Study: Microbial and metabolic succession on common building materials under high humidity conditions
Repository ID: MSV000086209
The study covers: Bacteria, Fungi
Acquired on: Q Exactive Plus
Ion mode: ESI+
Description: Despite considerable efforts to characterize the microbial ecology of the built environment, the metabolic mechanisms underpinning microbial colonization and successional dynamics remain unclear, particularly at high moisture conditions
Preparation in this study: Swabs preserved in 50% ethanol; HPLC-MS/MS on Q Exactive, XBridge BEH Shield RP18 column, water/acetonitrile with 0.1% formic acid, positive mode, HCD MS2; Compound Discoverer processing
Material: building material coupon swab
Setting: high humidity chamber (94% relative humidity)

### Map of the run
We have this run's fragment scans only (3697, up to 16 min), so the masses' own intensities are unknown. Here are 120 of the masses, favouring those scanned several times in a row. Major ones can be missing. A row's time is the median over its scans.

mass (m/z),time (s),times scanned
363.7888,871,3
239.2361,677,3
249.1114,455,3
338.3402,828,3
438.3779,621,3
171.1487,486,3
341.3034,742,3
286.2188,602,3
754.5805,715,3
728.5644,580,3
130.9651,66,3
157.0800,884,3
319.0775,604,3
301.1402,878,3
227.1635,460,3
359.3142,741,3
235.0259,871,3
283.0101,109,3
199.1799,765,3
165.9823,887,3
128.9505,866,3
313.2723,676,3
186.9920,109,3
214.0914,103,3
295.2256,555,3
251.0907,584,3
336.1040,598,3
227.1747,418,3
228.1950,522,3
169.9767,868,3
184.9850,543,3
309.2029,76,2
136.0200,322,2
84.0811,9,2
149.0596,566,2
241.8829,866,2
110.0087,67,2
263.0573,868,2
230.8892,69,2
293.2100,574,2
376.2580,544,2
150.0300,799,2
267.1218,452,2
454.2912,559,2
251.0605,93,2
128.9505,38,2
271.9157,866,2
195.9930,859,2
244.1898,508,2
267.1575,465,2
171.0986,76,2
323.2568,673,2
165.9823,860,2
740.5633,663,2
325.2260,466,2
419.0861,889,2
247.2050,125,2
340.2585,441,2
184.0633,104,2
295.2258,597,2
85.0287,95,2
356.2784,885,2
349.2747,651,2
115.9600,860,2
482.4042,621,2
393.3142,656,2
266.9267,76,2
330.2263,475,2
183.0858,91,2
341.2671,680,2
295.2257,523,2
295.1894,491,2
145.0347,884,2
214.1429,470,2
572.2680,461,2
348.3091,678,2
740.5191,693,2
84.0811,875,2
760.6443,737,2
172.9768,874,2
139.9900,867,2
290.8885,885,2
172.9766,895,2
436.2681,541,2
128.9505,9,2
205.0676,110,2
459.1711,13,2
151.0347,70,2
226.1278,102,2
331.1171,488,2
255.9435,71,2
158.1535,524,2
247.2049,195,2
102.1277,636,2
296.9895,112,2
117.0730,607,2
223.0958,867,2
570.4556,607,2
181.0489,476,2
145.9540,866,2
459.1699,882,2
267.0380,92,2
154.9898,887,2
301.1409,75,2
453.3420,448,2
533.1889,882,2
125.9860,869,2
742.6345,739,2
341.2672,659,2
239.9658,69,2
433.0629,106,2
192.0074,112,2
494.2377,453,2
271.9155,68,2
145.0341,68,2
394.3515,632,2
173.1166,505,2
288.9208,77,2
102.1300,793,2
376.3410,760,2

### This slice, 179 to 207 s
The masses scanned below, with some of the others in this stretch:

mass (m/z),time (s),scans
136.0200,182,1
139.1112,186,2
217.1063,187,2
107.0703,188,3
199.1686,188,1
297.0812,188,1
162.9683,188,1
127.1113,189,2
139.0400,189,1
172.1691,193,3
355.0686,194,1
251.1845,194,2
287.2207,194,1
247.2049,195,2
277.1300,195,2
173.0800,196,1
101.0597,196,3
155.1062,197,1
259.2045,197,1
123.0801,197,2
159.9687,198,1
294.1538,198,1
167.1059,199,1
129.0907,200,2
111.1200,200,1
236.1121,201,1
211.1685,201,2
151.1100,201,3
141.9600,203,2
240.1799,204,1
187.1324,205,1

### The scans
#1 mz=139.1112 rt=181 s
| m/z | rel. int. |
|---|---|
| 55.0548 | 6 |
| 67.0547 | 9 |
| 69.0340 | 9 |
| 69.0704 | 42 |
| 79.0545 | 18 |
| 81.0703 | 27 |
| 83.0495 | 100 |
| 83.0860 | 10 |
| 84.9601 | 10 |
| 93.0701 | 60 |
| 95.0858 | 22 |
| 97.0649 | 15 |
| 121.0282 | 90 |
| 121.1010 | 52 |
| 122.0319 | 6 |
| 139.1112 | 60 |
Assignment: Composition C9H15O+; not identified further. Estimated probability 1.00. Likely class: Fatty Acyls.
Fragment ions: 139.1112 C9H15O+ (precursor); 121.1010 C9H13+ loss of H2O; 97.0649 C6H9O+ loss of C3H6; 95.0858 C7H11+ loss of C2H4O; 93.0701 C7H9+ loss of C2H6O; 83.0860 C6H11+ loss of C3H4O; 83.0495 C5H7O+ loss of C4H8; 81.0703 C6H9+ loss of C3H6O; 79.0545 C6H7+ loss of C3H8O; 69.0704 C5H9+ loss of C4H6O; 69.0340 C4H5O+ loss of C5H10; 67.0547 C5H7+ loss of C4H8O; 55.0548 C4H7+ loss of C5H8O

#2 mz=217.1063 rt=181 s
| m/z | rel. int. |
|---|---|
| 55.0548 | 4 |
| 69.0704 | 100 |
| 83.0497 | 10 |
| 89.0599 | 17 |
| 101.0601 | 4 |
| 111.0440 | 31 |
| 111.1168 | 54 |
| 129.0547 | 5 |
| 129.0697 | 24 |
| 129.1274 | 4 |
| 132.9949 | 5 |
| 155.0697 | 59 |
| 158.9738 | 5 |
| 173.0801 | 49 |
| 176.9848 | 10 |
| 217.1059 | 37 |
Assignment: C10H17O5+; most likely C10H16O5 as [M+H]+. No structure assigned. Estimated probability 0.88.
Fragment ions: 217.1059 C10H17O5+ (precursor); 173.0801 C8H13O4+ loss of C2H4O; 155.0697 C8H11O3+ loss of C2H6O2; 129.1274 C8H17O+ loss of C2O4; 129.0547 C6H9O3+ loss of C4H8O2; 111.1168 C8H15+ loss of C2H2O5; 111.0440 C6H7O2+ loss of C4H10O3; 101.0601 C5H9O2+ loss of C5H8O3; 89.0599 C4H9O2+ loss of C6H8O3; 83.0497 C5H7O+ loss of C5H10O4; 69.0704 C5H9+ loss of C5H8O5; 55.0548 C4H7+ loss of C6H10O5

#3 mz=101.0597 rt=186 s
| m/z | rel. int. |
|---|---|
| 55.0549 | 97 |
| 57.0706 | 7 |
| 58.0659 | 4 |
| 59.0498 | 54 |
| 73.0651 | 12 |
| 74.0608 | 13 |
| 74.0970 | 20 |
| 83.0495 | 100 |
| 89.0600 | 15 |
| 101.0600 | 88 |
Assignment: Composition C5H9O2+; not identified further. Estimated probability 1.00.
Fragment ions: 101.0600 C5H9O2+ (precursor); 83.0495 C5H7O+ loss of H2O; 73.0651 C4H9O+ loss of CO; 59.0498 C3H7O+ loss of C2H2O; 57.0706 C4H9+ loss of CO2; 55.0549 C4H7+ loss of CH2O2

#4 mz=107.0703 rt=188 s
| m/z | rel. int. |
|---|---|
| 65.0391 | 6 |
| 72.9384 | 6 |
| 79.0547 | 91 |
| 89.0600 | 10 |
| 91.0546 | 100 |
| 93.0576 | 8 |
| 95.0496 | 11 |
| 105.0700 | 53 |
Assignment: Composition C4H11O3+; not identified further. A better scan would help confirm this. Much of the strong signal is not assigned to this ion.

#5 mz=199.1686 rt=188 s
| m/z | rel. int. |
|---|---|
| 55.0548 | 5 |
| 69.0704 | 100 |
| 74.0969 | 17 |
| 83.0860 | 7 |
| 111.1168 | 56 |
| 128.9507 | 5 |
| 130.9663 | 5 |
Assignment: Composition C12H23O2+; not identified further. Estimated probability 1.00.
Fragment ions: 111.1168 C8H15+ loss of C4H8O2; 83.0860 C6H11+ loss of C6H12O2; 69.0704 C5H9+ loss of C7H14O2; 55.0548 C4H7+ loss of C8H16O2

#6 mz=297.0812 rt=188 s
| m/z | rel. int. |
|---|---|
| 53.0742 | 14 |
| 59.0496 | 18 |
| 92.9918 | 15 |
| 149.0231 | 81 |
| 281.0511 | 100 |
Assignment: Best structure, with high confidence: Fluzinamide, CNC(=O)N1CC(Oc2cccc(C(F)(F)F)c2)C1 (C12H13F3N2O2, [M+Na]+). Estimated probability 0.95.
Candidates for C12H13F3N2O2 [M+Na]+, with the chance of each: 95% Fluzinamide, CNC(=O)N1CC(Oc2cccc(C(F)(F)F)c2)C1; 5% not listed
Fragment ions: 281.0511 C11H9F3N2NaO2+ loss of CH4; 59.0496 C3H7O+

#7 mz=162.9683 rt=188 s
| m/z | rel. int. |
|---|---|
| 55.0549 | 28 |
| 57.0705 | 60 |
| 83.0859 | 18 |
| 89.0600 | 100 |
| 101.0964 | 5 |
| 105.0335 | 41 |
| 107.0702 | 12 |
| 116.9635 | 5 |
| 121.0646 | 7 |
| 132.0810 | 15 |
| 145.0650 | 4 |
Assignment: No confident match or formula.

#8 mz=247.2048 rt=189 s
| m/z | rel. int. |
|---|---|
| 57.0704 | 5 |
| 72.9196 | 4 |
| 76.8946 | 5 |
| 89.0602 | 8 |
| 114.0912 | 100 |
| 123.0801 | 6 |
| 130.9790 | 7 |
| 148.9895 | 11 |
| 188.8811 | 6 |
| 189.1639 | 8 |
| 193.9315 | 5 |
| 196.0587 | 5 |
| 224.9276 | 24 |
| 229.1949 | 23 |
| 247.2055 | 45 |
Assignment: Mass differences fit H2O to 229.1949.

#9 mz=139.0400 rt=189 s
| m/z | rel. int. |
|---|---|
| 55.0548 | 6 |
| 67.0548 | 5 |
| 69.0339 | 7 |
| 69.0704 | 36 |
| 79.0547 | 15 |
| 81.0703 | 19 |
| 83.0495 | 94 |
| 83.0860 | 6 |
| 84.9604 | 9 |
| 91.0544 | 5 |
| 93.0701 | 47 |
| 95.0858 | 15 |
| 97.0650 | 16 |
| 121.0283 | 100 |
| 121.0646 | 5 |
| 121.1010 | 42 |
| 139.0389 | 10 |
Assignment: C7H7O3+; most likely C7H6O3 as [M+H]+. No structure assigned. Estimated probability 0.74.
Fragment ions: 139.0389 C7H7O3+ (precursor); 121.0283 C7H5O2+ loss of H2O; 83.0495 C5H7O+ loss of C2O2; 69.0339 C4H5O+ loss of C3H2O2; 67.0548 C5H7+ loss of C2O3; 55.0548 C4H7+ loss of C3O3

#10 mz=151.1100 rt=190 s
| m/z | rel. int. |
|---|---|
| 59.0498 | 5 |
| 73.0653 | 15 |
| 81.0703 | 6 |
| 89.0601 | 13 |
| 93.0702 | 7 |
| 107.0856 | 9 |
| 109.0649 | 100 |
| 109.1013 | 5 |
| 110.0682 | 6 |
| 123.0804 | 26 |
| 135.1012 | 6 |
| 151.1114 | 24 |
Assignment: Composition C10H15O+; not identified further. Estimated probability 0.92.
Fragment ions: 151.1114 C10H15O+ (precursor); 123.0804 C8H11O+ loss of C2H4; 109.1013 C8H13+ loss of C2H2O; 109.0649 C7H9O+ loss of C3H6; 107.0856 C8H11+ loss of C2H4O; 93.0702 C7H9+ loss of C3H6O; 81.0703 C6H9+ loss of C4H6O; 73.0653 C4H9O+ loss of C6H6; 59.0498 C3H7O+ loss of C7H8

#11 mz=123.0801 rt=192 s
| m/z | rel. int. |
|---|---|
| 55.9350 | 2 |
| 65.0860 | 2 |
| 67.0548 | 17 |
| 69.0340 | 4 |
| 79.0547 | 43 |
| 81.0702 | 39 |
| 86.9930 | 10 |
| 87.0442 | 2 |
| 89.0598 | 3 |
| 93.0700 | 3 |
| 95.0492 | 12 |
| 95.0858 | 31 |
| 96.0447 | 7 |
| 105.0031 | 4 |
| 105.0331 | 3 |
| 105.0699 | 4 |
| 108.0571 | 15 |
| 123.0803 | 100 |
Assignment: Composition C8H11O+; not identified further. Estimated probability 1.00.
Fragment ions: 123.0803 C8H11O+ (precursor); 108.0571 C7H8O+•; 105.0699 C8H9+ loss of H2O; 95.0858 C7H11+ loss of CO; 95.0492 C6H7O+ loss of C2H4; 93.0700 C7H9+ loss of CH2O; 81.0702 C6H9+ loss of C2H2O; 79.0547 C6H7+ loss of C2H4O; 69.0340 C4H5O+ loss of C4H6; 67.0548 C5H7+ loss of C3H4O

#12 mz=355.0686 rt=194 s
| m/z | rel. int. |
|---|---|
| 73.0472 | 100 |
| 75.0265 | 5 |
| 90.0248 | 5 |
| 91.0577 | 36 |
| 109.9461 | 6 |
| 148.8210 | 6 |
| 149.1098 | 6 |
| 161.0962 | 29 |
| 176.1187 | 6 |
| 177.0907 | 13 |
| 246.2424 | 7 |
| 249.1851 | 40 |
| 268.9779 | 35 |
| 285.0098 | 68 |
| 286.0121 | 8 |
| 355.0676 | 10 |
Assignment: Likely siloxane background ion. Estimated probability 0.95.

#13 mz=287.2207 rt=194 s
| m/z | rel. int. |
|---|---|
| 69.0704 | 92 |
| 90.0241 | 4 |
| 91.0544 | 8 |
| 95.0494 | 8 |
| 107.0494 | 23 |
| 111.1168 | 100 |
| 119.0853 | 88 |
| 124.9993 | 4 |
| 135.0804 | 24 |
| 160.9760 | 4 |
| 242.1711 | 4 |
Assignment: [M+H]+ of C16H30O4, probably 2,2,4-Trimethyl-1,3-pentadienol diisobutyrate, CC(C)C(=O)OCC(C)(C)C(OC(=O)C(C)C)C(C)C. Estimated probability 0.80.
Candidates for C16H30O4 [M+H]+, with the chance of each: 80% 2,2,4-Trimethyl-1,3-pentadienol diisobutyrate, CC(C)C(=O)OCC(C)(C)C(OC(=O)C(C)C)C(C)C; 20% not listed
Fragment ions: 135.0804 C9H11O+; 119.0853 C9H11+; 111.1168 C8H15+ loss of C8H16O4; 107.0494 C7H7O+; 95.0494 C6H7O+; 91.0544 C7H7+; 69.0704 C5H9+

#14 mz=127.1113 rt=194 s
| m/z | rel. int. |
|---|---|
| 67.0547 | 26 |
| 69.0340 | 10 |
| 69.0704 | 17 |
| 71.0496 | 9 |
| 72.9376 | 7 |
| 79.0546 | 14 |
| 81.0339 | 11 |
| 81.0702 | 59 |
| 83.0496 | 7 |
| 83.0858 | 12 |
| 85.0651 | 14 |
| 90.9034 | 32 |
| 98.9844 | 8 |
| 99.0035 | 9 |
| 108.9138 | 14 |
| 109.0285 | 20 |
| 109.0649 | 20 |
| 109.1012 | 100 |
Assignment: C8H15O+; most likely C8H14O as [M+H]+. No structure assigned. Estimated probability 0.86.
Fragment ions: 109.1012 C8H13+ loss of H2O; 85.0651 C5H9O+ loss of C3H6; 83.0858 C6H11+ loss of C2H4O; 83.0496 C5H7O+ loss of C3H8; 81.0702 C6H9+ loss of C2H6O; 79.0546 C6H7+; 71.0496 C4H7O+ loss of C4H8; 69.0704 C5H9+ loss of C3H6O; 69.0340 C4H5O+ loss of C4H10; 67.0547 C5H7+ loss of C3H8O

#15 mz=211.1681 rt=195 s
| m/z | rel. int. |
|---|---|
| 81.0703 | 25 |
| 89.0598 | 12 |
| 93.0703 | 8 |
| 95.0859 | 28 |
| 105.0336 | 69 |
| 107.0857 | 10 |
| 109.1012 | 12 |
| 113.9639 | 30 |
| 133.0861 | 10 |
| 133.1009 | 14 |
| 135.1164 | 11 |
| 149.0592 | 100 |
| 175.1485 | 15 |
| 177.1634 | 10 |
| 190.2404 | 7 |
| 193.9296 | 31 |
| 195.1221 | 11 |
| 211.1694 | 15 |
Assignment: C13H23O2+; most likely C13H22O2 as [M+H]+. No structure assigned.

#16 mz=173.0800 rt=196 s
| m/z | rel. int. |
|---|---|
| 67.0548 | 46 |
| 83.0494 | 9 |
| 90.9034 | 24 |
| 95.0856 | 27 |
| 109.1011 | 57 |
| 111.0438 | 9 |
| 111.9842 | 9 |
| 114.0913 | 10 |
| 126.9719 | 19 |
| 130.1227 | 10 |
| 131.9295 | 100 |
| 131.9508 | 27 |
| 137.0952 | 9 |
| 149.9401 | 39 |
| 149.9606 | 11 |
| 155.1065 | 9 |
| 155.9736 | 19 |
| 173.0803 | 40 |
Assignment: Best ion formula, uncertain: C8H13O4+.

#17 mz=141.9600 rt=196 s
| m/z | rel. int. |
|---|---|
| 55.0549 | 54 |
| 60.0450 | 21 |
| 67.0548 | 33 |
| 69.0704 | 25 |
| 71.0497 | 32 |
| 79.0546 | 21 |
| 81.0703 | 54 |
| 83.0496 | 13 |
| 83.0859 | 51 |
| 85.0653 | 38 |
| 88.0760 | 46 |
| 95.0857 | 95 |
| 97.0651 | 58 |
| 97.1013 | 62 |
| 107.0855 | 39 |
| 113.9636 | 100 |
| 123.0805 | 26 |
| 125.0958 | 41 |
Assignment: Unassigned.

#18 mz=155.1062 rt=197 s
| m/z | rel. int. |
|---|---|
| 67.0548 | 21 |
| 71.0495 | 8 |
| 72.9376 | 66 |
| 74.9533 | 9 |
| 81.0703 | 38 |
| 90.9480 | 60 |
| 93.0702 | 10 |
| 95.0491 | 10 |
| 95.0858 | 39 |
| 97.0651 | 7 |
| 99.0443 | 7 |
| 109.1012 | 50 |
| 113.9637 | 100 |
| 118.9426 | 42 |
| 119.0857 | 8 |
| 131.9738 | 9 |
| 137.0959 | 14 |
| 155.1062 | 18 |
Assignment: C9H15O2+; most likely C9H14O2 as [M+H]+. No structure assigned. Much of the strong signal is not assigned to this ion.

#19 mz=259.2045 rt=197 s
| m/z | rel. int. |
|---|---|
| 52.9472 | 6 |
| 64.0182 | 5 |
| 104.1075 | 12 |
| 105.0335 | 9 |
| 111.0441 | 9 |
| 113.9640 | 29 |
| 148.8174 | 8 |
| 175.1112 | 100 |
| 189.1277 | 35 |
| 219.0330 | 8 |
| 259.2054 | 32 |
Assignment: C18H27O+; most likely C18H26O as [M+H]+. No structure assigned. Estimated probability 0.74.
Fragment ions: 259.2054 C18H27O+ (precursor); 189.1277 C13H17O+ loss of C5H10; 175.1112 C12H15O+ loss of C6H12; 105.0335 C7H5O+ loss of C11H22

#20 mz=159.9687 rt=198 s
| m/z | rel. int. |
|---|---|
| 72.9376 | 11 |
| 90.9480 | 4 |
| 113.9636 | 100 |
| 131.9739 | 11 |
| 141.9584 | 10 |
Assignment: Likely inorganic or metal-containing ion. Estimated probability 0.80.

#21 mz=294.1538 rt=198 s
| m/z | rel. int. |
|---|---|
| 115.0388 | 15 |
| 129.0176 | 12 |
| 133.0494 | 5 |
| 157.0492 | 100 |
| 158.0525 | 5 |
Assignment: [M+NH4]+ of C12H20O7, probably Triethyl citrate, CCOC(=O)CC(O)(CC(=O)OCC)C(=O)OCC. Estimated probability 0.88. Likely class: Carboxylic acids and derivatives.
Candidates for C12H20O7 [M+NH4]+, with the chance of each: 88% Triethyl citrate, CCOC(=O)CC(O)(CC(=O)OCC)C(=O)OCC; 12% not listed
Fragment ions: 157.0492 C7H9O4+; 133.0494 C5H9O4+ loss of C7H15NO3; 129.0176 C5H5O4+; 115.0388 C5H7O3+ loss of C7H17NO4

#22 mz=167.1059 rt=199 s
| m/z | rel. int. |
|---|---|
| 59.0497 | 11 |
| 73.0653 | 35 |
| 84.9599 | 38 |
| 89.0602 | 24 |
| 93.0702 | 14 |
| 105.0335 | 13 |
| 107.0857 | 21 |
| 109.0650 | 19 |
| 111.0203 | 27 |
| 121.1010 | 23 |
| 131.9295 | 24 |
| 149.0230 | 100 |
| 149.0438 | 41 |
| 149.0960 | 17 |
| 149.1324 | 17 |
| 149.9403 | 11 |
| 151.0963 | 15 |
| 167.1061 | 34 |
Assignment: C10H15O2+; most likely C10H14O2 as [M+H]+. No structure assigned. Much of the strong signal is not assigned to this ion.

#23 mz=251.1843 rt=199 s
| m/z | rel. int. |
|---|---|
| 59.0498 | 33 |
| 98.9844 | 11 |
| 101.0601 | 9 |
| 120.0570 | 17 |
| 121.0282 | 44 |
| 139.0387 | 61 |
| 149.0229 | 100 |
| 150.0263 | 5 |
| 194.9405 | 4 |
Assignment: Best ion formula, uncertain: C12H27O5+. This spectrum alone may not be enough to confirm it. Much of the strong signal is not assigned to this ion.

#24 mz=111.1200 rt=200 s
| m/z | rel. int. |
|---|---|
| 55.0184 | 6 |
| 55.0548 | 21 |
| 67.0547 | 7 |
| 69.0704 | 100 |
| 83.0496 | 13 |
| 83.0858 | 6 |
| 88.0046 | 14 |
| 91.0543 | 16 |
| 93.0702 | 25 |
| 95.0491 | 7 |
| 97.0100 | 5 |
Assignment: Not annotated.

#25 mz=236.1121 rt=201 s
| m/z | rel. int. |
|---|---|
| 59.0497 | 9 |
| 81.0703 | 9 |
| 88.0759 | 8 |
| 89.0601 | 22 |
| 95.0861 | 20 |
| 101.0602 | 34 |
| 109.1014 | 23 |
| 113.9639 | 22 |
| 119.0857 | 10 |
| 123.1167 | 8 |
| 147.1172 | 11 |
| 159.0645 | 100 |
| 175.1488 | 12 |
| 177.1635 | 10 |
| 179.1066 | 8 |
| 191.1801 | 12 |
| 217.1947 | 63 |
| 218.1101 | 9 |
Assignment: Tentatively triacetin, CC(=O)OCC(COC(C)=O)OC(C)=O (C9H14O6, [M+NH4]+). Estimated probability 0.52.
Candidates for C9H14O6 [M+NH4]+, with the chance of each: 52% triacetin, CC(=O)OCC(COC(C)=O)OC(C)=O; 15% 1,1-diacetyloxypropan-2-yl acetate, CC(=O)OC(C)C(OC(C)=O)OC(C)=O; 33% not listed
Fragment ions: 159.0645 C7H11O4+ loss of C2H7NO2; 109.1014 C8H13+ loss of CH5NO6; 101.0602 C5H9O2+ loss of C4H9NO4; 95.0861 C7H11+ loss of C2H7NO6; 89.0601 C4H9O2+ loss of C5H9NO4; 81.0703 C6H9+ loss of C3H9NO6; 59.0497 C3H7O+ loss of C6H11NO5

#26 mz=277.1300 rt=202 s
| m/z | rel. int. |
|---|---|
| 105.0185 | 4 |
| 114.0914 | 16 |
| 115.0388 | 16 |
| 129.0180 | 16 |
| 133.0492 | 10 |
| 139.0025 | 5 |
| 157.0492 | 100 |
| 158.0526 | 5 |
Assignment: Fragments with one fitting formula: 115.0388 C5H7O3+, 114.0914 C6H12NO+.

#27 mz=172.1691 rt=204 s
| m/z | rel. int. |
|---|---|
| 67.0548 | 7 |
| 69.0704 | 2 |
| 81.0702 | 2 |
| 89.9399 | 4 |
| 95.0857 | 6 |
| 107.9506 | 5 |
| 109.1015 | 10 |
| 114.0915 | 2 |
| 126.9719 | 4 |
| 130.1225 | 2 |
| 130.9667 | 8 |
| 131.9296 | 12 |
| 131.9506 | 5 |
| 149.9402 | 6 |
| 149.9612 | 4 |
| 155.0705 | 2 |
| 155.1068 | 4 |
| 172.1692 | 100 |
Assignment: C10H22NO+; most likely C10H21NO as [M+H]+. No structure assigned.

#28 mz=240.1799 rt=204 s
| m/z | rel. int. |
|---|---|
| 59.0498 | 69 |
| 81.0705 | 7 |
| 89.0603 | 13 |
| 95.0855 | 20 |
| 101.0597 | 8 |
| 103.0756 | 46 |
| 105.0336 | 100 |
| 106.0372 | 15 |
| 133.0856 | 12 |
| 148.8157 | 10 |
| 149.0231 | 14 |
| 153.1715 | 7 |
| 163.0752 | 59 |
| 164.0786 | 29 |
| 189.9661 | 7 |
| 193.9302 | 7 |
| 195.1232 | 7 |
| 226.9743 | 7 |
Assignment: Composition C10H26NO5+; not identified further.

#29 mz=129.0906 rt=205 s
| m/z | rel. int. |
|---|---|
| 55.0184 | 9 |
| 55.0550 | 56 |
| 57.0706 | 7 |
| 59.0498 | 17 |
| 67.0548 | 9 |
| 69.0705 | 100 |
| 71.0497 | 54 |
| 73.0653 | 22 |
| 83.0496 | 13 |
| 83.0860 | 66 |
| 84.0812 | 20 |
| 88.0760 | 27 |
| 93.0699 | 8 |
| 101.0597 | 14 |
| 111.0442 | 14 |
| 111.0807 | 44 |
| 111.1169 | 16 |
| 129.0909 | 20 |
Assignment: Mass differences fit H2O to 111.0807, C2H4 to 101.0597, CH2O2 to 83.0860, C2H4O2 to 69.0705. Fragments with one fitting formula: 111.0807 C7H11O+, 101.0597 C5H9O2+, 88.0760 C4H10NO+, 84.0812 C5H10N+, 83.0860 C6H11+, 83.0496 C5H7O+, 73.0653 C4H9O+, 71.0497 C4H7O+, 69.0705 C5H9+, 67.0548 C5H7+, 59.0498 C3H7O+, 57.0706 C4H9+, 55.0184 C3H3O+. Often a marker: 84.0812 (lysine or pipecolate immonium); isomers are possible.

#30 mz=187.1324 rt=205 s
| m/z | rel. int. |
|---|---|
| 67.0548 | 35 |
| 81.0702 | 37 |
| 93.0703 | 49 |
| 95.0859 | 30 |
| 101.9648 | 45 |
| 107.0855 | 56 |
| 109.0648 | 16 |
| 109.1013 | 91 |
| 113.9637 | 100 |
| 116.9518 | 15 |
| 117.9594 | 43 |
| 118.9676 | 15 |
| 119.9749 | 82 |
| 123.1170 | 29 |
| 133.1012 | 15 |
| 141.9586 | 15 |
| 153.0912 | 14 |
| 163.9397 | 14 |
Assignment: C10H19O3+; most likely C10H18O3 as [M+H]+. No structure assigned.

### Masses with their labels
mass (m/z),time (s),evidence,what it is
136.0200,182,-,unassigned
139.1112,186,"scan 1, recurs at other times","C9H15O+ (perhaps background, or a peak's tail)"
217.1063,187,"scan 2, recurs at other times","probably C10H16O5 [M+H]+ (perhaps background, or a peak's tail)"
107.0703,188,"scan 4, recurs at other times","probably C4H11O3+ (the spectrum may be mixed) (perhaps background, or a peak's tail)"
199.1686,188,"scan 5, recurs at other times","C12H23O2+ (perhaps background, or a peak's tail)"
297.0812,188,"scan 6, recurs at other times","Fluzinamide, C12H13F3N2O2 [M+Na]+ (perhaps background, or a peak's tail)"
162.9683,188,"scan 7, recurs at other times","unassigned (perhaps background, or a peak's tail)"
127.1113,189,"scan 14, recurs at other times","probably C8H14O [M+H]+ (perhaps background, or a peak's tail)"
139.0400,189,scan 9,probably C7H6O3 [M+H]+
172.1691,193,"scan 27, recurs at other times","probably C10H21NO [M+H]+ (perhaps background, or a peak's tail)"
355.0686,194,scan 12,probably a siloxane background ion
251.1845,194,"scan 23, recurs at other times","tentatively C12H27O5+ (the spectrum may be mixed) (perhaps background, or a peak's tail)"
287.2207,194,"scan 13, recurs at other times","likely 2,2,4-Trimethyl-1,3-pentadienol diisobutyrate, C16H30O4 [M+H]+, usually a lab contaminant (perhaps background, or a peak's tail)"
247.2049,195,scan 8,unassigned
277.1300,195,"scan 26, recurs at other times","unassigned (perhaps background, or a peak's tail)"
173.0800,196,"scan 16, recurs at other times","tentatively C8H13O4+ (perhaps background, or a peak's tail)"
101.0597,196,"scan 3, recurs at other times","C5H9O2+ (perhaps background, or a peak's tail)"
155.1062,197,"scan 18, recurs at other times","probably C9H14O2 [M+H]+ (the spectrum may be mixed) (perhaps background, or a peak's tail)"
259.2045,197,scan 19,probably C18H26O [M+H]+
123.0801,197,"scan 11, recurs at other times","C8H11O+ (perhaps background, or a peak's tail)"
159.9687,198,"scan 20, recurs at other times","probably an inorganic or metal-containing ion (perhaps background, or a peak's tail)"
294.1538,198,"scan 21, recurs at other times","likely Triethyl citrate, C12H20O7 [M+NH4]+, usually a lab contaminant (perhaps background, or a peak's tail)"
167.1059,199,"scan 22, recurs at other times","probably C10H14O2 [M+H]+ (the spectrum may be mixed) (perhaps background, or a peak's tail)"
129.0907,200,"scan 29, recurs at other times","unassigned (perhaps background, or a peak's tail)"
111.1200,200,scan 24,unassigned
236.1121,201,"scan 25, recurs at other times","tentatively triacetin, C9H14O6 [M+NH4]+ (perhaps background, or a peak's tail)"
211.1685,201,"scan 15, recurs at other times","probably C13H22O2 [M+H]+ (perhaps background, or a peak's tail)"
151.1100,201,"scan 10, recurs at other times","C10H15O+ (perhaps background, or a peak's tail)"
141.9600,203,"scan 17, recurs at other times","unassigned (perhaps background, or a peak's tail)"
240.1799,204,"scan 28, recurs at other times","probably C10H26NO5+ (perhaps background, or a peak's tail)"
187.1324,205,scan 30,probably C10H18O3 [M+H]+